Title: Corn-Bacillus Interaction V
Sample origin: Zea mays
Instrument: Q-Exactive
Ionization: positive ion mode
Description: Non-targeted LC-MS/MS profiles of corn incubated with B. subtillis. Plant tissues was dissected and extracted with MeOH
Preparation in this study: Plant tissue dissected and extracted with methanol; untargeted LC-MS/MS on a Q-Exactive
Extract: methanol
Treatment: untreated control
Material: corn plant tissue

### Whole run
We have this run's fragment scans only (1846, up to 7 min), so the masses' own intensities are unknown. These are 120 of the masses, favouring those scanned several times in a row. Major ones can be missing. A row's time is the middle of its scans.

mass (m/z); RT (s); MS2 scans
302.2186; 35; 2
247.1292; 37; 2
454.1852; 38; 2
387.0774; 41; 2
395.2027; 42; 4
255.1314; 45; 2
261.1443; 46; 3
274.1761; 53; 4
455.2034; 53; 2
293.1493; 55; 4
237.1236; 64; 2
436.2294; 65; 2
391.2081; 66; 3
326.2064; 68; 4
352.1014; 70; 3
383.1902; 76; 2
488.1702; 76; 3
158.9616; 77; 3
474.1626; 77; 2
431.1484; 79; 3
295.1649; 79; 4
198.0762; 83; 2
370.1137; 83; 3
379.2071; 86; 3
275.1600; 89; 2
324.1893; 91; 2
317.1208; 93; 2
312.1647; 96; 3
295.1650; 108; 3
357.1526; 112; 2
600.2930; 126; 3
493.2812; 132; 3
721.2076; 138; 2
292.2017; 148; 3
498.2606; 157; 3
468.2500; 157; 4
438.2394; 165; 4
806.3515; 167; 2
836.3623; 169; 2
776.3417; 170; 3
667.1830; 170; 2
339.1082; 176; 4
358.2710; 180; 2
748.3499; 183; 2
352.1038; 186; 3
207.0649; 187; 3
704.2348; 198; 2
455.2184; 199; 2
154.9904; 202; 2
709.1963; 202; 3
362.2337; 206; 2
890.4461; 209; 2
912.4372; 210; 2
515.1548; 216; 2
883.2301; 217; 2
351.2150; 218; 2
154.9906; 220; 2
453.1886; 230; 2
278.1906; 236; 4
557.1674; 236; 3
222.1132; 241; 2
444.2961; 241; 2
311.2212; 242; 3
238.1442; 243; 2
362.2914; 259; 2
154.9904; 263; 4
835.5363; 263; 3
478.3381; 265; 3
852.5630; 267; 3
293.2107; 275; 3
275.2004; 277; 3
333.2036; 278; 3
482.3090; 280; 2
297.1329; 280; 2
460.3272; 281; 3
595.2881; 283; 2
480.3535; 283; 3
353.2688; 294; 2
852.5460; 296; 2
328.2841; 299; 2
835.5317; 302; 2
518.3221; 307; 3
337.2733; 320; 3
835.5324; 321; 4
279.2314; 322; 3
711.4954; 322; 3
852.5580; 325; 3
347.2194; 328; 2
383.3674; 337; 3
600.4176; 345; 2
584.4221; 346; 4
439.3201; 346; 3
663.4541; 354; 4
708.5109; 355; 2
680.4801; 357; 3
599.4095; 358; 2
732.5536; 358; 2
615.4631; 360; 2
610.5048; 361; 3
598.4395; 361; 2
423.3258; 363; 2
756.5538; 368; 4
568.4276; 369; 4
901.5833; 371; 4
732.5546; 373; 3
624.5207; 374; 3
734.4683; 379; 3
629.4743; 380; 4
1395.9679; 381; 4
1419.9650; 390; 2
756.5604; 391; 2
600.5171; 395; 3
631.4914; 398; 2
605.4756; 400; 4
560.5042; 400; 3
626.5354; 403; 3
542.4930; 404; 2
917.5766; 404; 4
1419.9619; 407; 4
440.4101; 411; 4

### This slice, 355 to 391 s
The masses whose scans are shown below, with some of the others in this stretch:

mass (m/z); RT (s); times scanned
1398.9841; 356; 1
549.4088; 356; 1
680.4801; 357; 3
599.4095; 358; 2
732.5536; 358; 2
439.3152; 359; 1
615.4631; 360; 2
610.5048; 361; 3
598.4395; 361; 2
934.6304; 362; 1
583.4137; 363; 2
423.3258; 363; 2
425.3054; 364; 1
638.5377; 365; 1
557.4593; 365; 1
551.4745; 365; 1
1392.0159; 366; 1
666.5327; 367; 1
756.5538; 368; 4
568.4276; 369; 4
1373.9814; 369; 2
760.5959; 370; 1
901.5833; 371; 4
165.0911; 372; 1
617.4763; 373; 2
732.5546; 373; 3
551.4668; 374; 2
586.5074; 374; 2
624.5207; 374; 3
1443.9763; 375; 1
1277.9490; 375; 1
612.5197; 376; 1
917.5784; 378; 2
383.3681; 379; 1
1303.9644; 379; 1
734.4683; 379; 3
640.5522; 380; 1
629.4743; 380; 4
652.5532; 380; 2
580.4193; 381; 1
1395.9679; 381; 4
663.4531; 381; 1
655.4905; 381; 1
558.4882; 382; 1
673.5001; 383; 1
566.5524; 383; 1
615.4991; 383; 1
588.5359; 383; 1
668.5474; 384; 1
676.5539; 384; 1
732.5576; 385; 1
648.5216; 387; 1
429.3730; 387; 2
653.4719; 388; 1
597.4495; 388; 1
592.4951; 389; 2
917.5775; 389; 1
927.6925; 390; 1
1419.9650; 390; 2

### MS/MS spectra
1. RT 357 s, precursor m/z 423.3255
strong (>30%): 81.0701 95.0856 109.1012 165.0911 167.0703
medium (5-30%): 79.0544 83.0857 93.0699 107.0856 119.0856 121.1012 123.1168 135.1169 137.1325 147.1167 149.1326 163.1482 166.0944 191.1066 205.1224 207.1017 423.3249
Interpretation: Ion formula C29H43O2+; adduct and structure open. Estimated probability 1.00. Class: Prenol lipids.
Fragment ions:
- m/z 79.0544 C6H7+
- m/z 81.0701 C6H9+
- m/z 83.0857 C6H11+
- m/z 93.0699 C7H9+
- m/z 95.0856 C7H11+
- m/z 107.0856 C8H11+
- m/z 109.1012 C8H13+
- m/z 119.0856 C9H11+
- m/z 121.1012 C9H13+
- m/z 123.1168 C9H15+
- m/z 135.1169 C10H15+
- m/z 137.1325 C10H17+
- m/z 147.1167 C11H15+
- m/z 149.1326 C11H17+
- m/z 163.1482 C12H19+
- m/z 165.0911 C10H13O2+
- m/z 191.1066 C12H15O2+
- m/z 205.1224 C13H17O2+
- m/z 423.3249 C29H43O2+ (precursor)

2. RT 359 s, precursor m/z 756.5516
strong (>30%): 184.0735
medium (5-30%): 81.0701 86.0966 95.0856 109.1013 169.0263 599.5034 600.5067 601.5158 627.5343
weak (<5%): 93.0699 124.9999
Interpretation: Lipid: PC 34:3 (C42H78NO8P, [M+H]+). Sum composition; the individual chains are not resolved.
Fragment ions:
- m/z 81.0701 C6H9+
- m/z 86.0966 C5H12N+
- m/z 93.0699 C7H9+
- m/z 95.0856 C7H11+
- m/z 109.1013 C8H13+
- m/z 124.9999 C2H6O4P+
- m/z 169.0263 C4H10O5P+
- m/z 184.0735 C5H15NO4P+
- m/z 599.5034 C39H67O4+
- m/z 601.5158 C39H69O4+
- m/z 627.5343 C41H71O4+

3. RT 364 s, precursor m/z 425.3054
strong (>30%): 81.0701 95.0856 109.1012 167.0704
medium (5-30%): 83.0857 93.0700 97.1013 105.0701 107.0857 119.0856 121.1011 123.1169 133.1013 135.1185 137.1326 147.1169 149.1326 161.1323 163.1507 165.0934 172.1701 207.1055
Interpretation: Ion C28H41O3+, likely [M+H]+ of C28H40O3; structure open. Estimated probability 0.90.
Fragment ions:
- m/z 81.0701 C6H9+
- m/z 83.0857 C6H11+
- m/z 93.0700 C7H9+
- m/z 95.0856 C7H11+
- m/z 97.1013 C7H13+
- m/z 105.0701 C8H9+
- m/z 107.0857 C8H11+
- m/z 109.1012 C8H13+
- m/z 119.0856 C9H11+
- m/z 121.1011 C9H13+
- m/z 123.1169 C9H15+
- m/z 133.1013 C10H13+
- m/z 137.1326 C10H17+
- m/z 147.1169 C11H15+
- m/z 149.1326 C11H17+
- m/z 161.1323 C12H17+
- m/z 167.0704 C9H11O3+
Possible structures for C28H40O3 [M+H]+ (probability):
- 0.45 COC1=CC(=O)C(C)=C(CC=C(C)CCC=C(C)CCC=C(C)CCC=C(C)C)C1=O
- 0.03 COC1=CC(=O)C(CC=C(C)CCC=C(C)CCC=C(C)CCC=C(C)C)=C(C)C1=O (in silico)
- 0.52 something else

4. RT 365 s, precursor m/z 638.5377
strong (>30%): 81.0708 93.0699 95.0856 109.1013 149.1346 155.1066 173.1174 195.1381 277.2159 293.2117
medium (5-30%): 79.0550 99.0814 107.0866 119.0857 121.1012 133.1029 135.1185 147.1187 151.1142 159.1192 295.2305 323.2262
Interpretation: By mass alone: 121.1012 C9H13+, 119.0857 C9H11+, 109.1013 C8H13+, 107.0866 C8H11+, 99.0814 C6H11O+, 95.0856 C7H11+, 93.0699 C7H9+, 81.0708 C6H9+, 79.0550 C6H7+.

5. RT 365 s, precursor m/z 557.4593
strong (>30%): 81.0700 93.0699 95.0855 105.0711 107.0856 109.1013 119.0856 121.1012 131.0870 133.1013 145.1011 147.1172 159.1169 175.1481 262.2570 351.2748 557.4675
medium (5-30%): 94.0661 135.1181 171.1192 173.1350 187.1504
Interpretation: By mass alone: 159.1169 C12H15+, 147.1172 C11H15+, 145.1011 C11H13+, 133.1013 C10H13+, 121.1012 C9H13+, 119.0856 C9H11+, 109.1013 C8H13+, 107.0856 C8H11+, 105.0711 C8H9+, 95.0855 C7H11+, 94.0661 C6H8N+, 93.0699 C7H9+, 81.0700 C6H9+.

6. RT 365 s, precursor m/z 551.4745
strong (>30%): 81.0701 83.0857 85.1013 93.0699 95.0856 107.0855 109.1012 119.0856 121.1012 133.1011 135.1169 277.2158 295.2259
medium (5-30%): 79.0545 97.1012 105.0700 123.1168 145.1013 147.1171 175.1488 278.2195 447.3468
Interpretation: By mass alone: 147.1171 C11H15+, 145.1013 C11H13+, 135.1169 C10H15+, 133.1011 C10H13+, 123.1168 C9H15+, 121.1012 C9H13+, 119.0856 C9H11+, 109.1012 C8H13+, 107.0855 C8H11+, 105.0700 C8H9+, 97.1012 C7H13+, 95.0856 C7H11+, 93.0699 C7H9+, 85.1013 C6H13+, 83.0857 C6H11+, 81.0701 C6H9+, 79.0545 C6H7+.

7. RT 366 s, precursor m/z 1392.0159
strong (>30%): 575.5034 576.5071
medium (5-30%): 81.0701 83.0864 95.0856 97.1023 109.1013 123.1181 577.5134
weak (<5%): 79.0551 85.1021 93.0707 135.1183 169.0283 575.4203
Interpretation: By mass alone: 109.1013 C8H13+, 97.1023 C7H13+, 95.0856 C7H11+, 83.0864 C6H11+, 81.0701 C6H9+.

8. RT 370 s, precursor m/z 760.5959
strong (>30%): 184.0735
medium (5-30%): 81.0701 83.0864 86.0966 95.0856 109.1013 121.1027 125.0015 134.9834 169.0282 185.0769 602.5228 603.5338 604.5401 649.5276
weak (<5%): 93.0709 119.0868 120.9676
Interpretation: By mass alone: 109.1013 C8H13+, 95.0856 C7H11+, 86.0966 C5H12N+, 83.0864 C6H11+, 81.0701 C6H9+.

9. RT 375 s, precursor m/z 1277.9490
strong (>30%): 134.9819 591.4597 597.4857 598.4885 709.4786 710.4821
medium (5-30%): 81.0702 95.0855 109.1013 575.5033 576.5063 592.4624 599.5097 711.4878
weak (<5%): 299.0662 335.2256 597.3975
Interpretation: By mass alone: 109.1013 C8H13+, 95.0855 C7H11+, 81.0702 C6H9+.

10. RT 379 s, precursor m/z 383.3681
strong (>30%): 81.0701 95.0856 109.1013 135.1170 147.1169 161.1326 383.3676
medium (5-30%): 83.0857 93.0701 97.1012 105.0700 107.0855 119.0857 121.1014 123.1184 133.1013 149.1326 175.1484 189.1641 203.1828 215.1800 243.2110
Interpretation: Ion formula C28H47+; adduct and structure open. Estimated probability 1.00.
Fragment ions:
- m/z 81.0701 C6H9+
- m/z 83.0857 C6H11+
- m/z 93.0701 C7H9+
- m/z 95.0856 C7H11+
- m/z 97.1012 C7H13+
- m/z 105.0700 C8H9+
- m/z 107.0855 C8H11+
- m/z 109.1013 C8H13+
- m/z 119.0857 C9H11+
- m/z 121.1014 C9H13+
- m/z 133.1013 C10H13+
- m/z 135.1170 C10H15+
- m/z 147.1169 C11H15+
- m/z 149.1326 C11H17+
- m/z 161.1326 C12H17+
- m/z 175.1484 C13H19+
- m/z 189.1641 C14H21+
- m/z 215.1800 C16H23+
- m/z 243.2110 C18H27+
- m/z 383.3676 C28H47+ (precursor)
Possible structures (probability):
- 0.26 Campesterol, CC(C)C(C)CCC(C)C1CCC2C3CC=C4CC(O)CCC4(C)C3CCC12C as [M+H-H2O]+
- 0.04 6alpha-hydroxycampestanol, CC(C)C(C)CCC(C)C1CCC2C3CC(O)C4CC(O)CCC4(C)C3CCC12C as [M+H-2H2O]+
- 0.70 something else

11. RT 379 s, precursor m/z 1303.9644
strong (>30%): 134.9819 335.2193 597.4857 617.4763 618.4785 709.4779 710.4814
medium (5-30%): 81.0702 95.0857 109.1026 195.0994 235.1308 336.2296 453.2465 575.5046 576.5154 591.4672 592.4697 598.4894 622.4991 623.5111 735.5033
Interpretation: By mass alone: 95.0857 C7H11+, 81.0702 C6H9+.

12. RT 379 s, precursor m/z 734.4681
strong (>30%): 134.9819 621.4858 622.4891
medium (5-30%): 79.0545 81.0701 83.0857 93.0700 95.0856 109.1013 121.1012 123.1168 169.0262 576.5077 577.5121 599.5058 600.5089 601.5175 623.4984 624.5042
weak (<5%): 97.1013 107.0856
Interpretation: Ion formula probably C39H70NNaO8P+. Another ion of the same compound would help confirm this. Estimated probability 0.62.
Fragment ions:
- m/z 79.0545 C6H7+
- m/z 81.0701 C6H9+
- m/z 83.0857 C6H11+
- m/z 93.0700 C7H9+
- m/z 95.0856 C7H11+
- m/z 97.1013 C7H13+
- m/z 107.0856 C8H11+
- m/z 109.1013 C8H13+
- m/z 121.1012 C9H13+
- m/z 123.1168 C9H15+
- m/z 134.9819 CH5NaO4P+
- m/z 601.5175 C37H70NaO4+

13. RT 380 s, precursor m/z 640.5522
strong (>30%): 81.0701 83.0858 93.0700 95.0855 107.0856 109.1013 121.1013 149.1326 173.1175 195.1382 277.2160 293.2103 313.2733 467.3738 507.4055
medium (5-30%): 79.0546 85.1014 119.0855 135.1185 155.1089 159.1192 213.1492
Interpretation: Ranked ion formulas (unconfirmed): C38H74NO6+ 0.60. Top candidate: [M+NH4]+ of C38H70O6. If C38H74NO6+: assigned product ions: 467.3738 C28H51O5+, 313.2733 C19H37O3+, 293.2103 C18H29O3+, 277.2160 C18H29O2+, 213.1492 C12H21O3+, 195.1382 C12H19O2+, 173.1175 C9H17O3+, 149.1326 C11H17+, 121.1013 C9H13+, 119.0855 C9H11+, 109.1013 C8H13+, 107.0856 C8H11+, 95.0855 C7H11+, 93.0700 C7H9+, 85.1014 C6H13+, 83.0858 C6H11+, 81.0701 C6H9+, 79.0546 C6H7+.

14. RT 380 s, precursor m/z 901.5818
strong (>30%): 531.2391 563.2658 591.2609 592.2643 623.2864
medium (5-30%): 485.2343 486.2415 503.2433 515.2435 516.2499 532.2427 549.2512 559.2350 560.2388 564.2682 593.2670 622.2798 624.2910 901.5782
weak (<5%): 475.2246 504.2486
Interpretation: Ion C56H77N4O6+, likely [M+H]+ of C56H76N4O6; structure open. Estimated probability 0.74.
Fragment ions:
- m/z 531.2391 C33H31N4O3+
- m/z 549.2512 C33H33N4O4+
- m/z 559.2350 C34H31N4O4+
- m/z 563.2658 C34H35N4O4+
- m/z 591.2609 C35H35N4O5+
- m/z 623.2864 C36H39N4O6+
- m/z 901.5782 C56H77N4O6+ (precursor)
Possible structures for C56H76N4O6 [M+H]+ (probability):
- 0.19 C=CC1=C(C)C2=NC1=CC1=NC(=CC3=C(C)C4=C(O)C(OC)(C(=O)OC)C(=C5NC(=C2)C(C)C5CCC(=O)OCC=C(C)CCCC(C)CCCC(C)CCCC(C)C)C4=N3)C(CC)=C1C
- 0.81 something else

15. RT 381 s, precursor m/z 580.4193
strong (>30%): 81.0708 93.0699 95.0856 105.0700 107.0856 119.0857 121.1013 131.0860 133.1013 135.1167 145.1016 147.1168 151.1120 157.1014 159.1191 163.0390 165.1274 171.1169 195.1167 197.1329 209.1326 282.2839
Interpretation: By mass alone: 171.1169 C13H15+, 157.1014 C12H13+, 147.1168 C11H15+, 145.1016 C11H13+, 135.1167 C10H15+, 133.1013 C10H13+, 131.0860 C10H11+, 121.1013 C9H13+, 119.0857 C9H11+, 107.0856 C8H11+, 105.0700 C8H9+, 95.0856 C7H11+, 93.0699 C7H9+, 81.0708 C6H9+. Ranked ion formulas (unconfirmed): C33H58NO7+ 0.45.

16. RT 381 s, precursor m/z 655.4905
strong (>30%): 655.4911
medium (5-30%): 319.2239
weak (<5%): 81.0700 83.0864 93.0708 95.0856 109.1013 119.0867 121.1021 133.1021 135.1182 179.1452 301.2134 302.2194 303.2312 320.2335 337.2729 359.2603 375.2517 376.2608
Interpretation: Ion formula probably C39H68NaO6+.
Fragment ions:
- m/z 81.0700 C6H9+
- m/z 83.0864 C6H11+
- m/z 93.0708 C7H9+
- m/z 95.0856 C7H11+
- m/z 109.1013 C8H13+
- m/z 119.0867 C9H11+
- m/z 121.1021 C9H13+
- m/z 133.1021 C10H13+
- m/z 301.2134 C18H30NaO2+
- m/z 319.2239 C18H32NaO3+
- m/z 359.2603 C23H35O3+
- m/z 655.4911 C39H68NaO6+ (precursor)

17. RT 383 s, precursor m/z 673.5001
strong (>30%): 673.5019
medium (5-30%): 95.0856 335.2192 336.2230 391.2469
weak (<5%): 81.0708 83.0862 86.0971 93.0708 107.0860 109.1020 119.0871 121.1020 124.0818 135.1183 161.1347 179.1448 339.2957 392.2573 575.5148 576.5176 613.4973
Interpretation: Ion formula probably C39H70NaO7+. Another ion of the same compound would help confirm this. Estimated probability 0.53.
Fragment ions:
- m/z 81.0708 C6H9+
- m/z 83.0862 C6H11+
- m/z 93.0708 C7H9+
- m/z 95.0856 C7H11+
- m/z 107.0860 C8H11+
- m/z 109.1020 C8H13+
- m/z 121.1020 C9H13+
- m/z 335.2192 C18H32NaO4+
- m/z 673.5019 C39H70NaO7+ (precursor)

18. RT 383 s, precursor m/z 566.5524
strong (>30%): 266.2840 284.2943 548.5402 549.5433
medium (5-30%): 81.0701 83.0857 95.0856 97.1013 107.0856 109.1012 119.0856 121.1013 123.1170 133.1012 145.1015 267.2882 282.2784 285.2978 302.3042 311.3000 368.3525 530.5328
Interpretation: Tentatively the lipid Cer 36:1;O2 (C36H71NO3, [M+H]+). Estimated probability 0.54.
Fragment ions:
- m/z 81.0701 C6H9+
- m/z 83.0857 C6H11+
- m/z 95.0856 C7H11+
- m/z 97.1013 C7H13+
- m/z 107.0856 C8H11+
- m/z 109.1012 C8H13+
- m/z 119.0856 C9H11+
- m/z 121.1013 C9H13+
- m/z 123.1170 C9H15+
- m/z 133.1012 C10H13+
- m/z 145.1015 C11H13+
- m/z 266.2840 C18H36N+
- m/z 282.2784 C18H36NO+
- m/z 284.2943 C18H38NO+
- m/z 302.3042 C18H40NO2+
- m/z 368.3525 C23H46NO2+
- m/z 530.5328 C36H68NO+ (2 H2O lost)
- m/z 548.5402 C36H70NO2+ (H2O lost)

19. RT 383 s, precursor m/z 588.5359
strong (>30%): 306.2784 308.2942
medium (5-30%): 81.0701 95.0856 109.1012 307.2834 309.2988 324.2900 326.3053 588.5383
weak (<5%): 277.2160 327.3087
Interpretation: Elutes with scan 18, and together they fit one molecule, C36H71NO3, as [M+H]+ there and [M+Na]+ here. Tentatively the lipid Cer 36:1;O2 (C36H71NO3, [M+Na]+). Another ion of the same compound would help confirm this. Estimated probability 0.51.
Fragment ions:
- m/z 81.0701 C6H9+
- m/z 95.0856 C7H11+
- m/z 109.1012 C8H13+
- m/z 277.2160 C18H29O2+
- m/z 324.2900 C20H38NO2+
- m/z 326.3053 C20H40NO2+
- m/z 588.5383 C36H71NNaO3+ (precursor)

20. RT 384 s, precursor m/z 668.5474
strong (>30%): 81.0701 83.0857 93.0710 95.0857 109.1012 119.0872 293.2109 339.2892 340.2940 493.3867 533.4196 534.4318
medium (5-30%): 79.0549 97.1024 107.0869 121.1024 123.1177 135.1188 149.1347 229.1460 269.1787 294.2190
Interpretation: Ion formula probably C39H74NO7+. Estimated probability 0.70.
Fragment ions:
- m/z 79.0549 C6H7+
- m/z 81.0701 C6H9+
- m/z 83.0857 C6H11+
- m/z 93.0710 C7H9+
- m/z 95.0857 C7H11+
- m/z 97.1024 C7H13+
- m/z 109.1012 C8H13+
- m/z 123.1177 C9H15+
- m/z 229.1460 C15H19NO+•
- m/z 269.1787 C18H23NO+•
- m/z 293.2109 C18H29O3+
- m/z 294.2190 C18H30O3+•
- m/z 339.2892 C21H39O3+
- m/z 493.3867 C30H53O5+
- m/z 534.4318 C33H58O5+•

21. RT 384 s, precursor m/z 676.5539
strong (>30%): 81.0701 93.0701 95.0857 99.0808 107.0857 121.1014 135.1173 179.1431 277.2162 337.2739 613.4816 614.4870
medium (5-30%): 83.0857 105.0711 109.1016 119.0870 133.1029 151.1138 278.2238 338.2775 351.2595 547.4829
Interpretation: Ion formula probably C41H74NO6+. Estimated probability 0.51.
Fragment ions:
- m/z 81.0701 C6H9+
- m/z 83.0857 C6H11+
- m/z 93.0701 C7H9+
- m/z 95.0857 C7H11+
- m/z 99.0808 C6H11O+
- m/z 105.0711 C8H9+
- m/z 107.0857 C8H11+
- m/z 109.1016 C8H13+
- m/z 121.1014 C9H13+
- m/z 135.1173 C10H15+
- m/z 179.1431 C12H19O+
- m/z 277.2162 C18H29O2+
- m/z 278.2238 C18H30O2+•
- m/z 337.2739 C21H37O3+
- m/z 613.4816 C39H65O5+
- m/z 614.4870 C39H66O5+•

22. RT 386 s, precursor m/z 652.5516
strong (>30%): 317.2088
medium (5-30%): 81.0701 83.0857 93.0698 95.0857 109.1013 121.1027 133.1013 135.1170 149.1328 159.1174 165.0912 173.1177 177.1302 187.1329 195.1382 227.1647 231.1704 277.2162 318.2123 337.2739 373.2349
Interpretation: Ion formula probably C39H74NO6+. This scan alone may not settle the call.

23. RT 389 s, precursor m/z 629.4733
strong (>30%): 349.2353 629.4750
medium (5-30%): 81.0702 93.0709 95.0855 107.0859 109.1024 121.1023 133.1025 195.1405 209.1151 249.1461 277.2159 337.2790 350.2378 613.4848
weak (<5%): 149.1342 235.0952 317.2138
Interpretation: Ion C37H66NaO6+, likely [M+Na]+ of C37H66O6; structure open. Estimated probability 0.71.
Fragment ions:
- m/z 81.0702 C6H9+
- m/z 93.0709 C7H9+
- m/z 95.0855 C7H11+
- m/z 107.0859 C8H11+
- m/z 109.1024 C8H13+
- m/z 121.1023 C9H13+
- m/z 209.1151 C10H18NaO3+
- m/z 249.1461 C13H22NaO3+
- m/z 629.4750 C37H66NaO6+ (precursor)
Possible structures for C37H66O6 [M+Na]+ (probability):
- 0.07 muricin I, CCCCCC=CCCC(O)C(O)CCCCC(O)C1CCC(CCCCCCCCCCCCC2=CC(C)OC2=O)O1
- 0.93 something else

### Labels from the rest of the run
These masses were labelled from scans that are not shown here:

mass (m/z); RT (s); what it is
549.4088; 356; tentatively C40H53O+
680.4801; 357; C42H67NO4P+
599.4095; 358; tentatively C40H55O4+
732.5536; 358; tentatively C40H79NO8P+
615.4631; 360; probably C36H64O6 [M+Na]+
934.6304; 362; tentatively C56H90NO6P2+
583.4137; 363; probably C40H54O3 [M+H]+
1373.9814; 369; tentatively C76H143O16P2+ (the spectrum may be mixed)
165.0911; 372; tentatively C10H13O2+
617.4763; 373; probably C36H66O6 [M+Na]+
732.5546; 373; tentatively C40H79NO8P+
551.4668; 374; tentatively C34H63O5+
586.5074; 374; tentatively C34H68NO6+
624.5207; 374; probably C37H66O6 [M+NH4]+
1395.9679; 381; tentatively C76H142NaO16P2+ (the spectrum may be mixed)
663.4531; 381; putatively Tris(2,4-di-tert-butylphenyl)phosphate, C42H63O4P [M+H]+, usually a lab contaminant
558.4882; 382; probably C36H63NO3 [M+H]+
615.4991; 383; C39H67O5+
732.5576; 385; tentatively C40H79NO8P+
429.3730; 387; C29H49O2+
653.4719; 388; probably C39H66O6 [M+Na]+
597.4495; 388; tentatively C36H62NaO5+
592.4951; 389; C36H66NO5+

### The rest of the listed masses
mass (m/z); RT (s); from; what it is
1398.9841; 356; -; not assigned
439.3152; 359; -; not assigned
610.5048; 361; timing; probably [M+NH4]+ of the molecule that gives 615.4631 (C36H64O6)
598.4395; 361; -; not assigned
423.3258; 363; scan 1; C29H43O2+
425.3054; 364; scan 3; probably C28H40O3 [M+H]+
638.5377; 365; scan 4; not assigned
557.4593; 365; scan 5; not assigned
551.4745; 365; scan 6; not assigned
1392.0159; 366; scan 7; not assigned
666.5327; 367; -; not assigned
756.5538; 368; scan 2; PC 34:3, C42H78NO8P [M+H]+
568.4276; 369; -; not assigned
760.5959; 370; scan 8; not assigned
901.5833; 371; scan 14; probably C56H76N4O6 [M+H]+
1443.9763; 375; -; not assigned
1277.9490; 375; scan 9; not assigned
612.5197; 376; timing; probably [M+NH4]+ of the molecule that gives 617.4763 (C36H66O6)
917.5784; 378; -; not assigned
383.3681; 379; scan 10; C28H47+
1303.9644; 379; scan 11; not assigned
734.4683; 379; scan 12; tentatively C39H70NNaO8P+
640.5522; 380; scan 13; not assigned
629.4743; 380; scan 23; probably C37H66O6 [M+Na]+
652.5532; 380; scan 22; tentatively C39H74NO6+
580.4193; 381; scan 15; not assigned
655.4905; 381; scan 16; tentatively C39H68NaO6+
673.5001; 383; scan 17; tentatively C39H70NaO7+
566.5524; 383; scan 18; tentatively Cer 36:1;O2, C36H71NO3 [M+H]+
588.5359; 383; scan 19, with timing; probably [M+Na]+ of the molecule that gives 566.5524 (tentatively Cer 36:1;O2)
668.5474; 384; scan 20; tentatively C39H74NO7+
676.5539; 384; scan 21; tentatively C41H74NO6+
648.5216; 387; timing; probably [M+NH4]+ of the molecule that gives 653.4719 (C39H66O6)
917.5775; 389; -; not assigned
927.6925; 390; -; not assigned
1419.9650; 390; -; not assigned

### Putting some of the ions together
- At 360 s, 2 masses probably come from one molecule, C36H64O6: 615.4631 [M+Na]+ and 610.5048 [M+NH4]+.
- At 373 s, 2 masses probably come from one molecule, C36H66O6: 617.4763 [M+Na]+ and 612.5197 [M+NH4]+.
- At 383 s, 2 masses probably come from one molecule, tentatively Cer 36:1;O2 (C36H71NO3): 566.5524 [M+H]+ and 588.5359 [M+Na]+.
- At 388 s, 2 masses probably come from one molecule, C39H66O6: 653.4719 [M+Na]+ and 648.5216 [M+NH4]+.